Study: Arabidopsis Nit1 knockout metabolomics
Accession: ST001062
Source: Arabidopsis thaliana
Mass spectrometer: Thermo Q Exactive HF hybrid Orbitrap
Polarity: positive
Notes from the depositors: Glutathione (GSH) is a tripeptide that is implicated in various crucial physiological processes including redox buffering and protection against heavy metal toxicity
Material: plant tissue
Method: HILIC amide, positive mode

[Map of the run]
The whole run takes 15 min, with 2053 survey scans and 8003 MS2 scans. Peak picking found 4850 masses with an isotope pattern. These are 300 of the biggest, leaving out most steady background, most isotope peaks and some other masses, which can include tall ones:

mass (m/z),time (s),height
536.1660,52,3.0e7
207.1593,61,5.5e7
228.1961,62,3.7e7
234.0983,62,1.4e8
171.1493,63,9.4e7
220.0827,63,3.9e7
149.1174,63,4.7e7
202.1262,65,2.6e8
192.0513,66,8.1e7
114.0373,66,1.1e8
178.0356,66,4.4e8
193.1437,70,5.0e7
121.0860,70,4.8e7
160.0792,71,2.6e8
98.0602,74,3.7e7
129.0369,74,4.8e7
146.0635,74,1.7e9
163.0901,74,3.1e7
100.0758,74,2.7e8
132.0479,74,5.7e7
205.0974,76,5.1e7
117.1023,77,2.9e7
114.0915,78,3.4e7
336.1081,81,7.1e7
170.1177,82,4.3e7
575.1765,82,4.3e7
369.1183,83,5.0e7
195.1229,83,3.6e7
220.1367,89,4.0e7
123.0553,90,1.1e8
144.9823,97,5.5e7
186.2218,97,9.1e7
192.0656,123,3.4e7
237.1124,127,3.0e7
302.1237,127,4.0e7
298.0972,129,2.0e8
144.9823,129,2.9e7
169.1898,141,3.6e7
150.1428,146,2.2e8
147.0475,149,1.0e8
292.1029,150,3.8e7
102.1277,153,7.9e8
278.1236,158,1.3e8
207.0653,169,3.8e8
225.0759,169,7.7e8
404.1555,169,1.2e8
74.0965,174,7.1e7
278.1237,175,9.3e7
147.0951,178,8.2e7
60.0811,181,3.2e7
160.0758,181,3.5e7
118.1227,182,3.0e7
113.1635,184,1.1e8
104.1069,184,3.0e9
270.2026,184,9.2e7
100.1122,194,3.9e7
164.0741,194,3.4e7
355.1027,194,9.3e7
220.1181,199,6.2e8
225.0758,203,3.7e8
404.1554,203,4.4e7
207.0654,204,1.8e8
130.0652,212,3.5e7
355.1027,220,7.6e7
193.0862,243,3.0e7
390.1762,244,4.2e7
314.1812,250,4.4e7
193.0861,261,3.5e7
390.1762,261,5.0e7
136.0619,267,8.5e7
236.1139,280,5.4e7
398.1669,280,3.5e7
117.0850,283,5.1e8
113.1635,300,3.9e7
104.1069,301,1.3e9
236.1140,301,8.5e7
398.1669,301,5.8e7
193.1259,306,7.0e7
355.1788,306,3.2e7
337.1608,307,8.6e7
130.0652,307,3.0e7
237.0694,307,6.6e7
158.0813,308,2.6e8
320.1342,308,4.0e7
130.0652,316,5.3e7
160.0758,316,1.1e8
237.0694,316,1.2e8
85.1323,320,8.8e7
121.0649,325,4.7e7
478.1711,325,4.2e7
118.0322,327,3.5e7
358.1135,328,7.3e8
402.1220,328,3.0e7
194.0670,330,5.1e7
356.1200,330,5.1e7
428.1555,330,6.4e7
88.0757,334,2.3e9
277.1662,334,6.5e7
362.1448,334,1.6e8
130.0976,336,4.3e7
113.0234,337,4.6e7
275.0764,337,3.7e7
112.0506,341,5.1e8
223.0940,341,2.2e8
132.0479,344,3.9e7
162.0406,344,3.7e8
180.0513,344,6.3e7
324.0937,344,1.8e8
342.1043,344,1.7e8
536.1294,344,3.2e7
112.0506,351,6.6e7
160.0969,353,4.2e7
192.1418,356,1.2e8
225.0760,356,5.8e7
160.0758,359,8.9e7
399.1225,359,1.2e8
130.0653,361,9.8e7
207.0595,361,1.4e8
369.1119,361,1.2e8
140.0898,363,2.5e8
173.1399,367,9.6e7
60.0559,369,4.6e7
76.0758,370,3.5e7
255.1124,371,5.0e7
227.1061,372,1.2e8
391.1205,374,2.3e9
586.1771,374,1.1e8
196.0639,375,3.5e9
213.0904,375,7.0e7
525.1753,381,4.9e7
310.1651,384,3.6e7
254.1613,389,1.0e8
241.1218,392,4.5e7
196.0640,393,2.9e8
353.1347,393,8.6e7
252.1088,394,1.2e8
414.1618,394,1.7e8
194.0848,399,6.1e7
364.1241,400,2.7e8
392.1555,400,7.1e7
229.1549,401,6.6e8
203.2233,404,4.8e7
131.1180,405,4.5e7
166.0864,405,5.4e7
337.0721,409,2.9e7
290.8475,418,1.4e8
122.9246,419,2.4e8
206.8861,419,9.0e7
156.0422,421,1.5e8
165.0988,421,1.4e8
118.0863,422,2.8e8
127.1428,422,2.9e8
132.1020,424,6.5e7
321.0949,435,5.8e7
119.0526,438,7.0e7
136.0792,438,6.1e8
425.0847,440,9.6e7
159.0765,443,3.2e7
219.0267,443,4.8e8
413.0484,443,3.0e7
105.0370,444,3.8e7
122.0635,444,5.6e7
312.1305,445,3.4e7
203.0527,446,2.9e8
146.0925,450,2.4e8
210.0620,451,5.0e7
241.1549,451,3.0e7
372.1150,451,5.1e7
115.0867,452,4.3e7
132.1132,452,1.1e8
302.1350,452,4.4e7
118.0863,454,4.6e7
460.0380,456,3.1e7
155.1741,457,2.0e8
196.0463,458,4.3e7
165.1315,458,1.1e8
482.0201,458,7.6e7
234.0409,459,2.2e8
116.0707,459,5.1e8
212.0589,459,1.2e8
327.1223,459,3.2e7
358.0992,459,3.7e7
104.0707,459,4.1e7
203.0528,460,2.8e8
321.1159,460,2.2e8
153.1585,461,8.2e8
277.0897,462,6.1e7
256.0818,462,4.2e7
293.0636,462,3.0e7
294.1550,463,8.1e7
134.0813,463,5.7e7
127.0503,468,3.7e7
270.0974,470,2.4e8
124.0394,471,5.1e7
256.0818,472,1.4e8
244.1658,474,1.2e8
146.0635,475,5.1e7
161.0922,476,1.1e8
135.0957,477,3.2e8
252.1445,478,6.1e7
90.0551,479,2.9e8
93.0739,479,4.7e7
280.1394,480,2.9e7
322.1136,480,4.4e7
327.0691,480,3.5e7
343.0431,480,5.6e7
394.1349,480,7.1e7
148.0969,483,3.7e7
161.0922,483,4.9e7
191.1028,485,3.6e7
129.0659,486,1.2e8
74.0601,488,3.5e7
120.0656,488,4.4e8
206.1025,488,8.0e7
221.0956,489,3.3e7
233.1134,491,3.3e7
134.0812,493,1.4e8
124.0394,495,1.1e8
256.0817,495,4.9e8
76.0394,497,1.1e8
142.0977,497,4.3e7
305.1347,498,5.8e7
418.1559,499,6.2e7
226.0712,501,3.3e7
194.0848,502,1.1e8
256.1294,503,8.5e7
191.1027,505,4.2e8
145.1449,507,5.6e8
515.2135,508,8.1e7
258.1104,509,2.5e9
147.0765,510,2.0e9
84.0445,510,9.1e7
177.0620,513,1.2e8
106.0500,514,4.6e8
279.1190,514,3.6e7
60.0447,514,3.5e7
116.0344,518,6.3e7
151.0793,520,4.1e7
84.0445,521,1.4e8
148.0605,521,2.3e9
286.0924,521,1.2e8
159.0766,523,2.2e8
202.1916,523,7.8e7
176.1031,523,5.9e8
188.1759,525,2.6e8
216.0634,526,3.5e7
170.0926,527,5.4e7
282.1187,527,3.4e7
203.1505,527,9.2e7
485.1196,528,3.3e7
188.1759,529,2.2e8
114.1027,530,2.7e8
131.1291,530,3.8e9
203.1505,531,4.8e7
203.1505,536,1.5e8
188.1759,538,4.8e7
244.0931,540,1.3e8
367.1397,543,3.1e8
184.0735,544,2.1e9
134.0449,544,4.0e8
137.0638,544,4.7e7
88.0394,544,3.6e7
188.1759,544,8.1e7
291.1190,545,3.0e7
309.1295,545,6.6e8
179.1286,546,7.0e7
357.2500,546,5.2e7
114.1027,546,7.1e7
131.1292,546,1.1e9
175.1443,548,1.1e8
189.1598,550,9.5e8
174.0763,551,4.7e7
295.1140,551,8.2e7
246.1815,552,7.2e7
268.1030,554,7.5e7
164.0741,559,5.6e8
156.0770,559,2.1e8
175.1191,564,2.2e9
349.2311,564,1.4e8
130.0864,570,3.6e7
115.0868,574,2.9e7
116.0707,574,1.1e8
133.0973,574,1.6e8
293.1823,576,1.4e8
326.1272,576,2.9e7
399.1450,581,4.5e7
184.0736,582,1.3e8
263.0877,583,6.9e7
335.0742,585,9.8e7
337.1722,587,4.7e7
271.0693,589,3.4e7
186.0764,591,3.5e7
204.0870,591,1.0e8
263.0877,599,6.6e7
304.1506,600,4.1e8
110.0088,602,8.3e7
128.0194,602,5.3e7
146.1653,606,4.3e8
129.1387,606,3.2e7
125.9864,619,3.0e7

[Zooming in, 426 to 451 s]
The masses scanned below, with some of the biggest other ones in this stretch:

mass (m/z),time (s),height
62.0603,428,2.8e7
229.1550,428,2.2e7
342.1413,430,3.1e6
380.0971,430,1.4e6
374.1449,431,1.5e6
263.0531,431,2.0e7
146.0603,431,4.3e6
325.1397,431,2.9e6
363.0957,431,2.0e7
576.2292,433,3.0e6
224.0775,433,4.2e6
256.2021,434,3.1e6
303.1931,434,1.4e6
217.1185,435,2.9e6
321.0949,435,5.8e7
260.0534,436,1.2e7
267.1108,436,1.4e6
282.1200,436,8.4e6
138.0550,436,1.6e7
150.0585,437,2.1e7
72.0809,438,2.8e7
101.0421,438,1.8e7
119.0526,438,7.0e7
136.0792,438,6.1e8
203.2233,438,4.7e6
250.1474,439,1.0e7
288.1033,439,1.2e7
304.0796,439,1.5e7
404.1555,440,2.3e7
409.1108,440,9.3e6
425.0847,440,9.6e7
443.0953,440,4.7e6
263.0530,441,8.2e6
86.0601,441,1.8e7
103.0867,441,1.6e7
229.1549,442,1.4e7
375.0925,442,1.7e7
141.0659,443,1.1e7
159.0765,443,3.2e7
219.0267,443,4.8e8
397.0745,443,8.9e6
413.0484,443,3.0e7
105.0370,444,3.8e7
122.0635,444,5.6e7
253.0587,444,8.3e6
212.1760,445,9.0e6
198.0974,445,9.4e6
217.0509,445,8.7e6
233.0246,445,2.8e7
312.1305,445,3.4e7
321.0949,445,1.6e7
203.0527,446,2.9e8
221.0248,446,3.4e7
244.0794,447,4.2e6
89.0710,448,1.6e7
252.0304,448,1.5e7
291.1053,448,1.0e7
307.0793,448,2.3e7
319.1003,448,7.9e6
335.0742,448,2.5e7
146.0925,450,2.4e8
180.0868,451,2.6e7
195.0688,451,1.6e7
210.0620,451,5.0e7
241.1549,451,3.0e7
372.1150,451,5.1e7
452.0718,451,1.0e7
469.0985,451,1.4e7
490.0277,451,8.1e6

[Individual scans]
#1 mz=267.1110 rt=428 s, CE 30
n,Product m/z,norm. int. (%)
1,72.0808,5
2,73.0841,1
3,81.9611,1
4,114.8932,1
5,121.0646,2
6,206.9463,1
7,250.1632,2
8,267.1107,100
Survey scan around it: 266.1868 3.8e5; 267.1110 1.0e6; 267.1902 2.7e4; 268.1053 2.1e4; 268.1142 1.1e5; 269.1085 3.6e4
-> Ion formula C11H20KN2O3+; adduct and structure open. This ion alone may not settle the call.
Peak formulas, by exact mass:
267.1107 precursor
121.0646 C8H9O+
72.0808 C4H10N+

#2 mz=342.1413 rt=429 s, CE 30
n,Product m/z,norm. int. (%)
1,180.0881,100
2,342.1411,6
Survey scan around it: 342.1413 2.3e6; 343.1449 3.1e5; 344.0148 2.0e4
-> Tentative composition C13H20N5O6+. This scan alone may not settle the call.
Peak formulas, by exact mass:
342.1411 precursor
180.0881 C7H10N5O+

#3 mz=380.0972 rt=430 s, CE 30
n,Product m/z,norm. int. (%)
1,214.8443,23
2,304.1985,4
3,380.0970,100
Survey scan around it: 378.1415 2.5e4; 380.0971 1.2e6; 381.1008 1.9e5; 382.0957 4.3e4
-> Tentative composition C13H19KN5O6+. This ion alone may not settle the call.

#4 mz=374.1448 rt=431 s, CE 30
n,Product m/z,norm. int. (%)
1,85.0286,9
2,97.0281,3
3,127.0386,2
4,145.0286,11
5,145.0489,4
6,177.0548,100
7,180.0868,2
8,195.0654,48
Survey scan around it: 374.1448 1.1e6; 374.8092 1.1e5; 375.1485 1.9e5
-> [M+NH4]+ of C16H20O9; a weak lead is COc1cc(C=CC(=O)O)ccc1OC1OC(CO)C(O)C(O)C1O or something close to it. Class: Organooxygen compounds.
Peak formulas, by exact mass:
195.0654 C10H11O4+
177.0548 C10H9O3+
145.0286 C9H5O2+
85.0286 C4H5O2+

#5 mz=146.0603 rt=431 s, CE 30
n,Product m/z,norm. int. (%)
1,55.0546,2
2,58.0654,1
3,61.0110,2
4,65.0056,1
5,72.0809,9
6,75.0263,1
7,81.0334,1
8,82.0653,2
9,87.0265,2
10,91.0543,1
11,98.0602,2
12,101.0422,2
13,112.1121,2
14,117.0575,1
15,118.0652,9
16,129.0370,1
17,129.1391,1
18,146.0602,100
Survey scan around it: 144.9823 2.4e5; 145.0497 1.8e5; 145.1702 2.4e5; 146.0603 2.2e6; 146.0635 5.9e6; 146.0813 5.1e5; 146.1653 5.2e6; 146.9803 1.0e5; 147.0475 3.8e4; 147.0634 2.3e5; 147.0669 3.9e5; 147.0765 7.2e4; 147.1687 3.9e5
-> Ion formula C9H8NO+; adduct and structure open. The spectrum may be mixed.

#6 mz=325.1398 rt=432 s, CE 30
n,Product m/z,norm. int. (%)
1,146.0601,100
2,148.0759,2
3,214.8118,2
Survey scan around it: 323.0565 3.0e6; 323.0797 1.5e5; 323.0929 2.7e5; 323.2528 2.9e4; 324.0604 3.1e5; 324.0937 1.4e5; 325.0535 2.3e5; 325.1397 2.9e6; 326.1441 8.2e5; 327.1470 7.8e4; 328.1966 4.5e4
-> Ion formula C15H21N2O6+; adduct and structure open.
Candidates for C15H17NO6 [M+NH4]+, with the chance of each:
beta-glucosyl-8-hydroxyquinoline, OCC1OC(Oc2cccc3cccnc23)C(O)C(O)C1O, p=0.14
other, p=0.86
Peak formulas, by exact mass:
146.0601 C9H8NO+

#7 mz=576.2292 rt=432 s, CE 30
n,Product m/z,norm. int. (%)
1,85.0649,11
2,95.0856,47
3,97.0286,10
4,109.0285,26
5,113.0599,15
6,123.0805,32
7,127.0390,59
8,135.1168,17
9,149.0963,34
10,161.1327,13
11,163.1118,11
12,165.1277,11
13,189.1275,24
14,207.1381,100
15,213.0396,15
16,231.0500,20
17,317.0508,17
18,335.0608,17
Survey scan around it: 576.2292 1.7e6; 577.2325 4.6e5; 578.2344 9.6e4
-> Likely formula C25H34O14 ([M+NH4]+, ion C25H38NO14+).
Peak formulas, by exact mass:
335.0608 C12H15O11+
317.0508 C12H13O10+
231.0500 C9H11O7+
213.0396 C9H9O6+
207.1381 C13H19O2+
189.1275 C13H17O+
165.1277 C11H17O+
163.1118 C11H15O+
161.1327 C12H17+
149.0963 C10H13O+
135.1168 C10H15+
127.0390 C6H7O3+
123.0805 C8H11O+
113.0599 C6H9O2+
109.0285 C6H5O2+
97.0286 C5H5O2+
95.0856 C7H11+
85.0649 C5H9O+

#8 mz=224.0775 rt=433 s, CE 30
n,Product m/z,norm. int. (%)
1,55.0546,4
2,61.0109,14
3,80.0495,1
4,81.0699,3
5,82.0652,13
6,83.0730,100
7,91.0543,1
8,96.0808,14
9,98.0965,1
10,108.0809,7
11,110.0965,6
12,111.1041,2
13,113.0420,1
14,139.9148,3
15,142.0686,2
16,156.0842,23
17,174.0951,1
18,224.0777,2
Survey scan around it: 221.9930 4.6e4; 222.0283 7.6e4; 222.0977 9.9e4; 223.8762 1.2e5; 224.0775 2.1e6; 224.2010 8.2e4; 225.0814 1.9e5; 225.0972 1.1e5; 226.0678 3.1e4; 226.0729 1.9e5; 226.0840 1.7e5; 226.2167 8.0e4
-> Level 4: C8H18NO2S2+.
Peak formulas, by exact mass:
224.0777 precursor
156.0842 C8H14NS+
110.0965 C7H12N+
108.0809 C7H10N+
96.0808 C6H10N+
82.0652 C5H8N+
61.0109 C2H5S+

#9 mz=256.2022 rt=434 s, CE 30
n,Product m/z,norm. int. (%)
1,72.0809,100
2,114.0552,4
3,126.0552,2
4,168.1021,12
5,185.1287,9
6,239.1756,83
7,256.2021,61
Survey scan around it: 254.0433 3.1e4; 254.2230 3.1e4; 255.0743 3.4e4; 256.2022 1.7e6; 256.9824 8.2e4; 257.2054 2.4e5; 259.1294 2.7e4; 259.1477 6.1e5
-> Likely formula C13H25N3O2 ([M+H]+, ion C13H26N3O2+).
Peak formulas, by exact mass:
256.2021 precursor
239.1756 C13H23N2O2+
185.1287 C9H17N2O2+
168.1021 C9H14NO2+
72.0809 C4H10N+

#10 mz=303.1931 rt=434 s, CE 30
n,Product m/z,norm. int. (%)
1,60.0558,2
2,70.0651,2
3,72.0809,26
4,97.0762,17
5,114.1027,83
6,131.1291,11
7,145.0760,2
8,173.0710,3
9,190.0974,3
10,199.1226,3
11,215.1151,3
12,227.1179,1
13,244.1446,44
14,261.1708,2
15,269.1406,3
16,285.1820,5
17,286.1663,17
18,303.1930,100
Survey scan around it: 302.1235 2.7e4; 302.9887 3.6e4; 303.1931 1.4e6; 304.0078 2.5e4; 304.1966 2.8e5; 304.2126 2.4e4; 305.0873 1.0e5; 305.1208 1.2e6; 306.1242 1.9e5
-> Likely formula C15H22N6O ([M+H]+, ion C15H23N6O+).
Peak formulas, by exact mass:
303.1930 precursor
286.1663 C15H20N5O+
285.1820 C15H21N6+
244.1446 C14H18N3O+
131.1291 C5H15N4+
114.1027 C5H12N3+
97.0762 C5H9N2+
72.0809 C4H10N+

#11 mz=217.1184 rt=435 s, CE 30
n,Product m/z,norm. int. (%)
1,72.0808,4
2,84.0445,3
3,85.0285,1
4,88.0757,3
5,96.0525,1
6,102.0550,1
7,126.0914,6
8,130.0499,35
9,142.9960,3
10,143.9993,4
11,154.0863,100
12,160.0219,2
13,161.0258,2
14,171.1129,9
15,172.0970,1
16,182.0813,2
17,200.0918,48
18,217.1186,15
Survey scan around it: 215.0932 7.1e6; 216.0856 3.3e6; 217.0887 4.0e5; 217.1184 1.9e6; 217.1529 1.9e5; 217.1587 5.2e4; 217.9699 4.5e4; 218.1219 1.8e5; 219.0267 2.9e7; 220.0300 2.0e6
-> Likely formula C9H16N2O4 ([M+H]+, ion C9H17N2O4+). Class: Carboxylic acids and derivatives.
Candidates for C9H16N2O4 [M+H]+, with the chance of each:
CC(=O)C(C)NC(CCC(N)=O)C(=O)O (in silico), p=0.15
5-amino-2-morpholin-4-yl-5-oxopentanoic acid, NC(=O)CCC(C(=O)O)N1CCOCC1, p=0.13
other, p=0.72
Peak formulas, by exact mass:
217.1186 precursor
200.0918 C9H14NO4+
171.1129 C8H15N2O2+
154.0863 C8H12NO2+
130.0499 C5H8NO3+
126.0914 C7H12NO+

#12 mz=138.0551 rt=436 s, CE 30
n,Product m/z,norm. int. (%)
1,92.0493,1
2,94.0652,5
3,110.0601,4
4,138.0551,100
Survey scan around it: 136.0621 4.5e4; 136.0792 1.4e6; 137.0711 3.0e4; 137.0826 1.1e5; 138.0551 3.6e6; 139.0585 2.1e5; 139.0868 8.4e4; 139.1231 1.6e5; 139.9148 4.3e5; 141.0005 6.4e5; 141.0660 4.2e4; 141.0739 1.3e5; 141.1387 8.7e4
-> Ion formula C7H8NO2+; adduct and structure open. Class: Pyridines and derivatives.
Peak formulas, by exact mass:
138.0551 precursor
110.0601 C6H8NO+
94.0652 C6H8N+
92.0493 C6H6N+

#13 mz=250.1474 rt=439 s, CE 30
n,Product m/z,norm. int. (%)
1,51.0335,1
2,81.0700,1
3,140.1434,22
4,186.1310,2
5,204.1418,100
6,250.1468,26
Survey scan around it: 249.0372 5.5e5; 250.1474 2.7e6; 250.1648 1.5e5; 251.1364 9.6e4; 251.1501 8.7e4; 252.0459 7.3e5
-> Tentatively (9-amino-9-carboxynonyl)-methyl-oxidosulfanium, C[S+]([O-])CCCCCCCCC(N)C(=O)O (C11H23NO3S, [M+H]+). Class: Carboxylic acids and derivatives.
Candidates for C11H23NO3S [M+H]+, with the chance of each:
(9-amino-9-carboxynonyl)-methyl-oxidosulfanium, C[S+]([O-])CCCCCCCCC(N)C(=O)O, p=0.51
N-hydroxyhexahomomethionine, CSCCCCCCCCC(NO)C(=O)O, p=0.03
other, p=0.46
Peak formulas, by exact mass:
250.1468 precursor
204.1418 C10H22NOS+
140.1434 C9H18N+

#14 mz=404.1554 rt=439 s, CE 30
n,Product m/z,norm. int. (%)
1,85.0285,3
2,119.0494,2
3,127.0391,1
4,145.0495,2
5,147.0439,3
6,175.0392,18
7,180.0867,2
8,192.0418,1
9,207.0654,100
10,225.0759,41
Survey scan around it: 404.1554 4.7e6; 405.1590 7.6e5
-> [M+NH4]+ of C17H22O10; a weak lead is Sinapic acid O-glucoside, COc1cc(C=CC(=O)O)cc(OC)c1OC1OC(CO)C(O)C(O)C1O or something close to it. Class: Organooxygen compounds.
Candidates for C17H22O10 [M+NH4]+, with the chance of each:
Sinapic acid O-glucoside, COc1cc(C=CC(=O)O)cc(OC)c1OC1OC(CO)C(O)C(O)C1O, p=0.26
Sinapoylhexoside, COc1cc(C=CC(=O)OC2OC(CO)C(O)C(O)C2O)cc(OC)c1O, p=0.26
other, p=0.48
Peak formulas, by exact mass:
225.0759 C11H13O5+
207.0654 C11H11O4+
175.0392 C10H7O3+

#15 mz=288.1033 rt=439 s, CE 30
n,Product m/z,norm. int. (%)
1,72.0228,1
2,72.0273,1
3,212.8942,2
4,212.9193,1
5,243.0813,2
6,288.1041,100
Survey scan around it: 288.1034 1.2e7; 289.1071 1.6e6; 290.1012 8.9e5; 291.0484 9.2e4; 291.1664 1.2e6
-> Comes out with scan 13, and the two masses fit one molecule, C11H23NO3S, as [M+H]+ there and [M+K]+ here. That would make the ion C11H23KNO3S+.

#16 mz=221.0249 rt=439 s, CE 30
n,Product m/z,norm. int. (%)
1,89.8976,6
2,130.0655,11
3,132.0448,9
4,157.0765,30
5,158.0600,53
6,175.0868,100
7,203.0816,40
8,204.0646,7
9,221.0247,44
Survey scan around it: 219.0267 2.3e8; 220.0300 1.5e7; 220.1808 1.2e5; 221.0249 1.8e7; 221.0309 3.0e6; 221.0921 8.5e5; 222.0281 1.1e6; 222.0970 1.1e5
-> Unknown.

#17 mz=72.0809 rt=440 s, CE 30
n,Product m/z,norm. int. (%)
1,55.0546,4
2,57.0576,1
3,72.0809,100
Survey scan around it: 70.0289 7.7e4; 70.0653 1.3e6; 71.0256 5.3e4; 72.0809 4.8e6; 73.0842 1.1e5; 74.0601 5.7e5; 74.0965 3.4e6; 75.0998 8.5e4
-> Ion formula C4H10N+; adduct and structure open.
Peak formulas, by exact mass:
72.0809 precursor
55.0546 C4H7+

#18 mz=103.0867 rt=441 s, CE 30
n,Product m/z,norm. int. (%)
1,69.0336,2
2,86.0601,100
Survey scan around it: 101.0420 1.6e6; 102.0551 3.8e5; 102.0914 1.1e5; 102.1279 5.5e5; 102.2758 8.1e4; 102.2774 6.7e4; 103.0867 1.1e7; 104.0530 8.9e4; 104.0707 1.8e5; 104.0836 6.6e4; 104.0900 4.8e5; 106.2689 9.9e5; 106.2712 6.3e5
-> Likely Gabamide, NCCCC(N)=O (C4H10N2O, [M+H]+). Class: Carboxylic acids and derivatives.
Candidates for C4H10N2O [M+H]+, with the chance of each:
Gabamide, NCCCC(N)=O, p=0.79
other, p=0.21
Peak formulas, by exact mass:
86.0601 C4H8NO+

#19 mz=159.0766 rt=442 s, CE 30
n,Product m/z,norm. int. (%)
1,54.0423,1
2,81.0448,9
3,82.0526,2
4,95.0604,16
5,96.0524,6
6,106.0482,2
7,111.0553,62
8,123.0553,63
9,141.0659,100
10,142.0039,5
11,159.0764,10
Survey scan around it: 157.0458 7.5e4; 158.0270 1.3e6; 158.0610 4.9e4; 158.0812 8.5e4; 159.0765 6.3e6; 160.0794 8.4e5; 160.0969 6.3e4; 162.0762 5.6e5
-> Likely 1-(1H-imidazol-4-yl)propane-1,2,3-triol, OCC(O)C(O)c1c[nH]cn1 (C6H10N2O3, [M+H]+). Class: Azoles.
Candidates for C6H10N2O3 [M+H]+, with the chance of each:
1-(1H-imidazol-4-yl)propane-1,2,3-triol, OCC(O)C(O)c1c[nH]cn1, p=0.75
other, p=0.25
Peak formulas, by exact mass:
159.0764 precursor
141.0659 C6H9N2O2+
123.0553 C6H7N2O+
111.0553 C5H7N2O+
95.0604 C5H7N2+
81.0448 C4H5N2+

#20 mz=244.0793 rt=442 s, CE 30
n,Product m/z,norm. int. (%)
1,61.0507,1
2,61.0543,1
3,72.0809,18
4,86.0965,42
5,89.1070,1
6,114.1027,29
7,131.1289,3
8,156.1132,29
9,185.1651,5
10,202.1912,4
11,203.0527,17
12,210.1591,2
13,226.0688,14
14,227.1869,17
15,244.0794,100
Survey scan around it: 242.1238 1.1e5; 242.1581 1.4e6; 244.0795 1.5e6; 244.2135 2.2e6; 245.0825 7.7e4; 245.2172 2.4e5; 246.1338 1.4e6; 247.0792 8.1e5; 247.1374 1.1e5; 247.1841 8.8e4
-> Likely formula C8H15NO6 ([M+Na]+, ion C8H15NNaO6+). This scan alone may not settle the call. The spectrum may be mixed.
Candidates for C8H15NO6 [M+Na]+, with the chance of each:
N-acetylglucosamine, CC(=O)NC1C(O)OC(CO)C(O)C1O, p=0.24
other, p=0.76
Peak formulas, by exact mass:
244.0794 precursor
226.0688 C8H13NNaO5+
203.0527 C6H12NaO6+
86.0965 C5H12N+
72.0809 C4H10N+

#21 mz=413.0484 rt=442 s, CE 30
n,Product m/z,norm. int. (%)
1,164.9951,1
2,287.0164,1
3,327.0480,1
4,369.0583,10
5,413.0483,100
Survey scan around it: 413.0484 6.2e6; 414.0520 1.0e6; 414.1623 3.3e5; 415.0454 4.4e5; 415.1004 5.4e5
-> Likely formula C15H18O11 ([M+K]+, ion C15H18KO11+). This ion alone may not settle the call.
Peak formulas, by exact mass:
413.0483 precursor
369.0583 C14H18KO9+
327.0480 C12H16KO8+
287.0164 C9H12KO8+
164.9951 C6H6KO3+

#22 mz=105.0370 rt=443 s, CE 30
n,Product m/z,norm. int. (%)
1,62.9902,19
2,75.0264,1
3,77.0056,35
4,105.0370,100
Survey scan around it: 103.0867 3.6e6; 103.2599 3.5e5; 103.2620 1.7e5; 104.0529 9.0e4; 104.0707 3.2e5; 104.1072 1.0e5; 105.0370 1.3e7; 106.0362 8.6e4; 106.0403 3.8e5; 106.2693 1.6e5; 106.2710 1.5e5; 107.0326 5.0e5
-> Likely formula C4H8OS ([M+H]+, ion C4H9OS+).
Candidates for C4H8OS [M+H]+, with the chance of each:
tetrahydrothiophene 1-oxide, O=S1CCCC1, p=0.38
other, p=0.62
Peak formulas, by exact mass:
105.0370 precursor
77.0056 C2H5OS+
62.9902 CH3OS+

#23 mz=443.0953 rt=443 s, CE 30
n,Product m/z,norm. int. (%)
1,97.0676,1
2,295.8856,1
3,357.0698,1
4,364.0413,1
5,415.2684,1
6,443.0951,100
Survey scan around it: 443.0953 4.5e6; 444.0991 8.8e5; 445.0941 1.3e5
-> Ion formula C17H24KO11+; adduct and structure open. This ion alone may not settle the call.

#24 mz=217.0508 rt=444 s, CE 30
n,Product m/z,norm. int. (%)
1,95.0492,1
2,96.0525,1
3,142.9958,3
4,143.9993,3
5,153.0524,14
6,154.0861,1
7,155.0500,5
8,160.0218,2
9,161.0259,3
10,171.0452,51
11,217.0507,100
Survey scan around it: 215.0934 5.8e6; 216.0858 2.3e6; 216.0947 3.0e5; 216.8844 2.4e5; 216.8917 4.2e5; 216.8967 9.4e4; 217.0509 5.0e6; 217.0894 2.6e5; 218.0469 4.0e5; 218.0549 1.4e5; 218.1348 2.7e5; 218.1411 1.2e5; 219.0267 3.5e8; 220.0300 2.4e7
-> Tentative composition C7H14NaO4S+.
Peak formulas, by exact mass:
217.0507 precursor
171.0452 C6H12NaO2S+
161.0259 C6H9O3S+
155.0500 C6H12NaOS+
153.0524 C6H10NaO3+

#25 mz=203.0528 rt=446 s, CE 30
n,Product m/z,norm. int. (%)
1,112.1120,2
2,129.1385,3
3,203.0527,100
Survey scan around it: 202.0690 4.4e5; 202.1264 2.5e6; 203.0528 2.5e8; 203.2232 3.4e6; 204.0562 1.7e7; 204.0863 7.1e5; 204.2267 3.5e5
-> Tentative composition C6H12NaO6+. This scan alone may not settle the call.

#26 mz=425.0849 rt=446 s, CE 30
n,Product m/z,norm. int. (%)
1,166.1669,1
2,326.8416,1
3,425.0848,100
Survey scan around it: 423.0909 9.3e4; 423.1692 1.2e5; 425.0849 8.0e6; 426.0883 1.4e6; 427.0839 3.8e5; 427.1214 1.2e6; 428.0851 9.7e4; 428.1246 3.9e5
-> Comes out with scan 14, and together they fit one molecule, C17H22O10, as [M+NH4]+ there and [M+K]+ here. That would make the ion C17H22KO10+.

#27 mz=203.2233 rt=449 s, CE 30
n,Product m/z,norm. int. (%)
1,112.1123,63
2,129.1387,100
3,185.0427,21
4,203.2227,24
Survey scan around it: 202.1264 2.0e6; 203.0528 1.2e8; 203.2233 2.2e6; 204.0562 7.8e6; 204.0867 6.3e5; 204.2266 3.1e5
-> Ion formula C10H27N4+; adduct and structure open. Class: Organonitrogen compounds.
Candidates for C10H26N4 [M+H]+, with the chance of each:
Spermine, NCCCNCCCCNCCCN, p=0.20
Thermospermine, NCCCCNCCCNCCCN, p=0.03
other, p=0.77
Peak formulas, by exact mass:
203.2227 precursor
129.1387 C7H17N2+

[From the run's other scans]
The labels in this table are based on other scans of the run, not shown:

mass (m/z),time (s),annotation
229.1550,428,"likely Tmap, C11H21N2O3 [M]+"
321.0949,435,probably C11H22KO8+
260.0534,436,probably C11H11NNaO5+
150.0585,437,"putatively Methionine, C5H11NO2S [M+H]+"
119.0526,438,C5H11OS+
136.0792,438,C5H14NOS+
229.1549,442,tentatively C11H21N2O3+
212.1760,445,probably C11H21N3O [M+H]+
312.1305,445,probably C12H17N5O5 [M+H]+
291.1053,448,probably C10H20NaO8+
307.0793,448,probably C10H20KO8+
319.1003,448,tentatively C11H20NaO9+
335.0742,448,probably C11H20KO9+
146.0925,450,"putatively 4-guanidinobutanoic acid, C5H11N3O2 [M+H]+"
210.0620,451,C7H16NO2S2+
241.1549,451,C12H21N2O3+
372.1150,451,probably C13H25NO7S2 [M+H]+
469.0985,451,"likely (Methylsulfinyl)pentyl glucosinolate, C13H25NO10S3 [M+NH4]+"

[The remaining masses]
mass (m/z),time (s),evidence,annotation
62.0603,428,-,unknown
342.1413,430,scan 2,tentatively C13H20N5O6+
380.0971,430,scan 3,tentatively C13H19KN5O6+
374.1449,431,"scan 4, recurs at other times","tentatively COc1cc(C=CC(=O)O)ccc1OC1OC(CO)C(O)C(O)C1O or an isomer, C16H20O9 [M+NH4]+ (perhaps background, or a peak's tail)"
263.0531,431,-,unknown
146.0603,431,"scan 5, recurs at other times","probably C9H8NO+ (the spectrum may be mixed) (perhaps background, or a peak's tail)"
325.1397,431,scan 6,C15H21N2O6+
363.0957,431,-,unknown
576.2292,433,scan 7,probably C25H34O14 [M+NH4]+
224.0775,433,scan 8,C8H18NO2S2+
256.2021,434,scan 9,probably C13H25N3O2 [M+H]+
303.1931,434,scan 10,probably C15H22N6O [M+H]+
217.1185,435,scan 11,probably C9H16N2O4 [M+H]+
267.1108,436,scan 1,probably C11H20KN2O3+
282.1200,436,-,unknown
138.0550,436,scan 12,C7H8NO2+
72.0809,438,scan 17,C4H10N+
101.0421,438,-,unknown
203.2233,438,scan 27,C10H27N4+
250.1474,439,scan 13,"tentatively (9-amino-9-carboxynonyl)-methyl-oxidosulfanium, C11H23NO3S [M+H]+"
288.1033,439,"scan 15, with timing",probably [M+K]+ of the molecule that gives 250.1474 (C11H23NO3S)
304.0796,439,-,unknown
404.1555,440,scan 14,"tentatively Sinapic acid O-glucoside or an isomer, C17H22O10 [M+NH4]+"
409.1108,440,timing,probably [M+Na]+ of the molecule that gives 404.1555 (tentatively Sinapic acid O-glucoside or an isomer)
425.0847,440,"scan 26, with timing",probably [M+K]+ of the molecule that gives 404.1555 (tentatively Sinapic acid O-glucoside or an isomer)
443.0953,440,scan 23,probably C17H24KO11+
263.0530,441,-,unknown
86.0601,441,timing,probably [M+H-NH3]+ of the molecule that gives 103.0867 (likely Gabamide)
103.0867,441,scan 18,"likely Gabamide, C4H10N2O [M+H]+"
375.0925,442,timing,probably [M+H]+ of the molecule that gives 413.0484 (C15H18O11)
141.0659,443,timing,"probably [M+H-H2O]+ of the molecule that gives 159.0765 (likely 1-(1H-imidazol-4-yl)propane-1,2,3-triol)"
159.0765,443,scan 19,"likely 1-(1H-imidazol-4-yl)propane-1,2,3-triol, C6H10N2O3 [M+H]+"
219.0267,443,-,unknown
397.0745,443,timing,probably [M+Na]+ of the molecule that gives 413.0484 (C15H18O11)
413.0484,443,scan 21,probably C15H18O11 [M+K]+
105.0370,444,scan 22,probably C4H8OS [M+H]+
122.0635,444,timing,probably [M+NH4]+ of the molecule that gives 105.0370 (C4H8OS)
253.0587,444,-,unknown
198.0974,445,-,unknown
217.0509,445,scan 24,tentatively C7H14NaO4S+
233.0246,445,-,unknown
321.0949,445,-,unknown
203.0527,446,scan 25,tentatively C6H12NaO6+
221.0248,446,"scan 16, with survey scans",probably an isotope peak of 219.0267
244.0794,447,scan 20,probably C8H15NO6 [M+Na]+ (the spectrum may be mixed)
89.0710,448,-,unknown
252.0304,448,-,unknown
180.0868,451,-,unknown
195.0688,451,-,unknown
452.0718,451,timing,probably [M+H]+ of the molecule that gives 469.0985 (likely (Methylsulfinyl)pentyl glucosinolate)
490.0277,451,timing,probably [M+K]+ of the molecule that gives 469.0985 (likely (Methylsulfinyl)pentyl glucosinolate)

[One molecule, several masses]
- At 439 s, 2 masses probably come from one molecule, tentatively (9-amino-9-carboxynonyl)-methyl-oxidosulfanium (C11H23NO3S): 250.1474 [M+H]+ and 288.1033 [M+K]+.
- At 440 s, 3 masses probably come from one molecule, tentatively Sinapic acid O-glucoside or an isomer (C17H22O10): 404.1555 [M+NH4]+, 409.1108 [M+Na]+ and 425.0847 [M+K]+.
- At 441 s, 2 masses probably come from one molecule, likely Gabamide (C4H10N2O): 103.0867 [M+H]+ and 86.0601 [M+H-NH3]+.
- At 443 s, 2 masses probably come from one molecule, likely 1-(1H-imidazol-4-yl)propane-1,2,3-triol (C6H10N2O3): 159.0765 [M+H]+ and 141.0659 [M+H-H2O]+.
- At 443 s, 3 masses probably come from one molecule, C15H18O11: 413.0484 [M+K]+, 375.0925 [M+H]+ and 397.0745 [M+Na]+.
- At 444 s, 2 masses probably come from one molecule, C4H8OS: 105.0370 [M+H]+ and 122.0635 [M+NH4]+.
- At 451 s, 3 masses probably come from one molecule, likely (Methylsulfinyl)pentyl glucosinolate (C13H25NO10S3): 469.0985 [M+NH4]+, 452.0718 [M+H]+ and 490.0277 [M+K]+.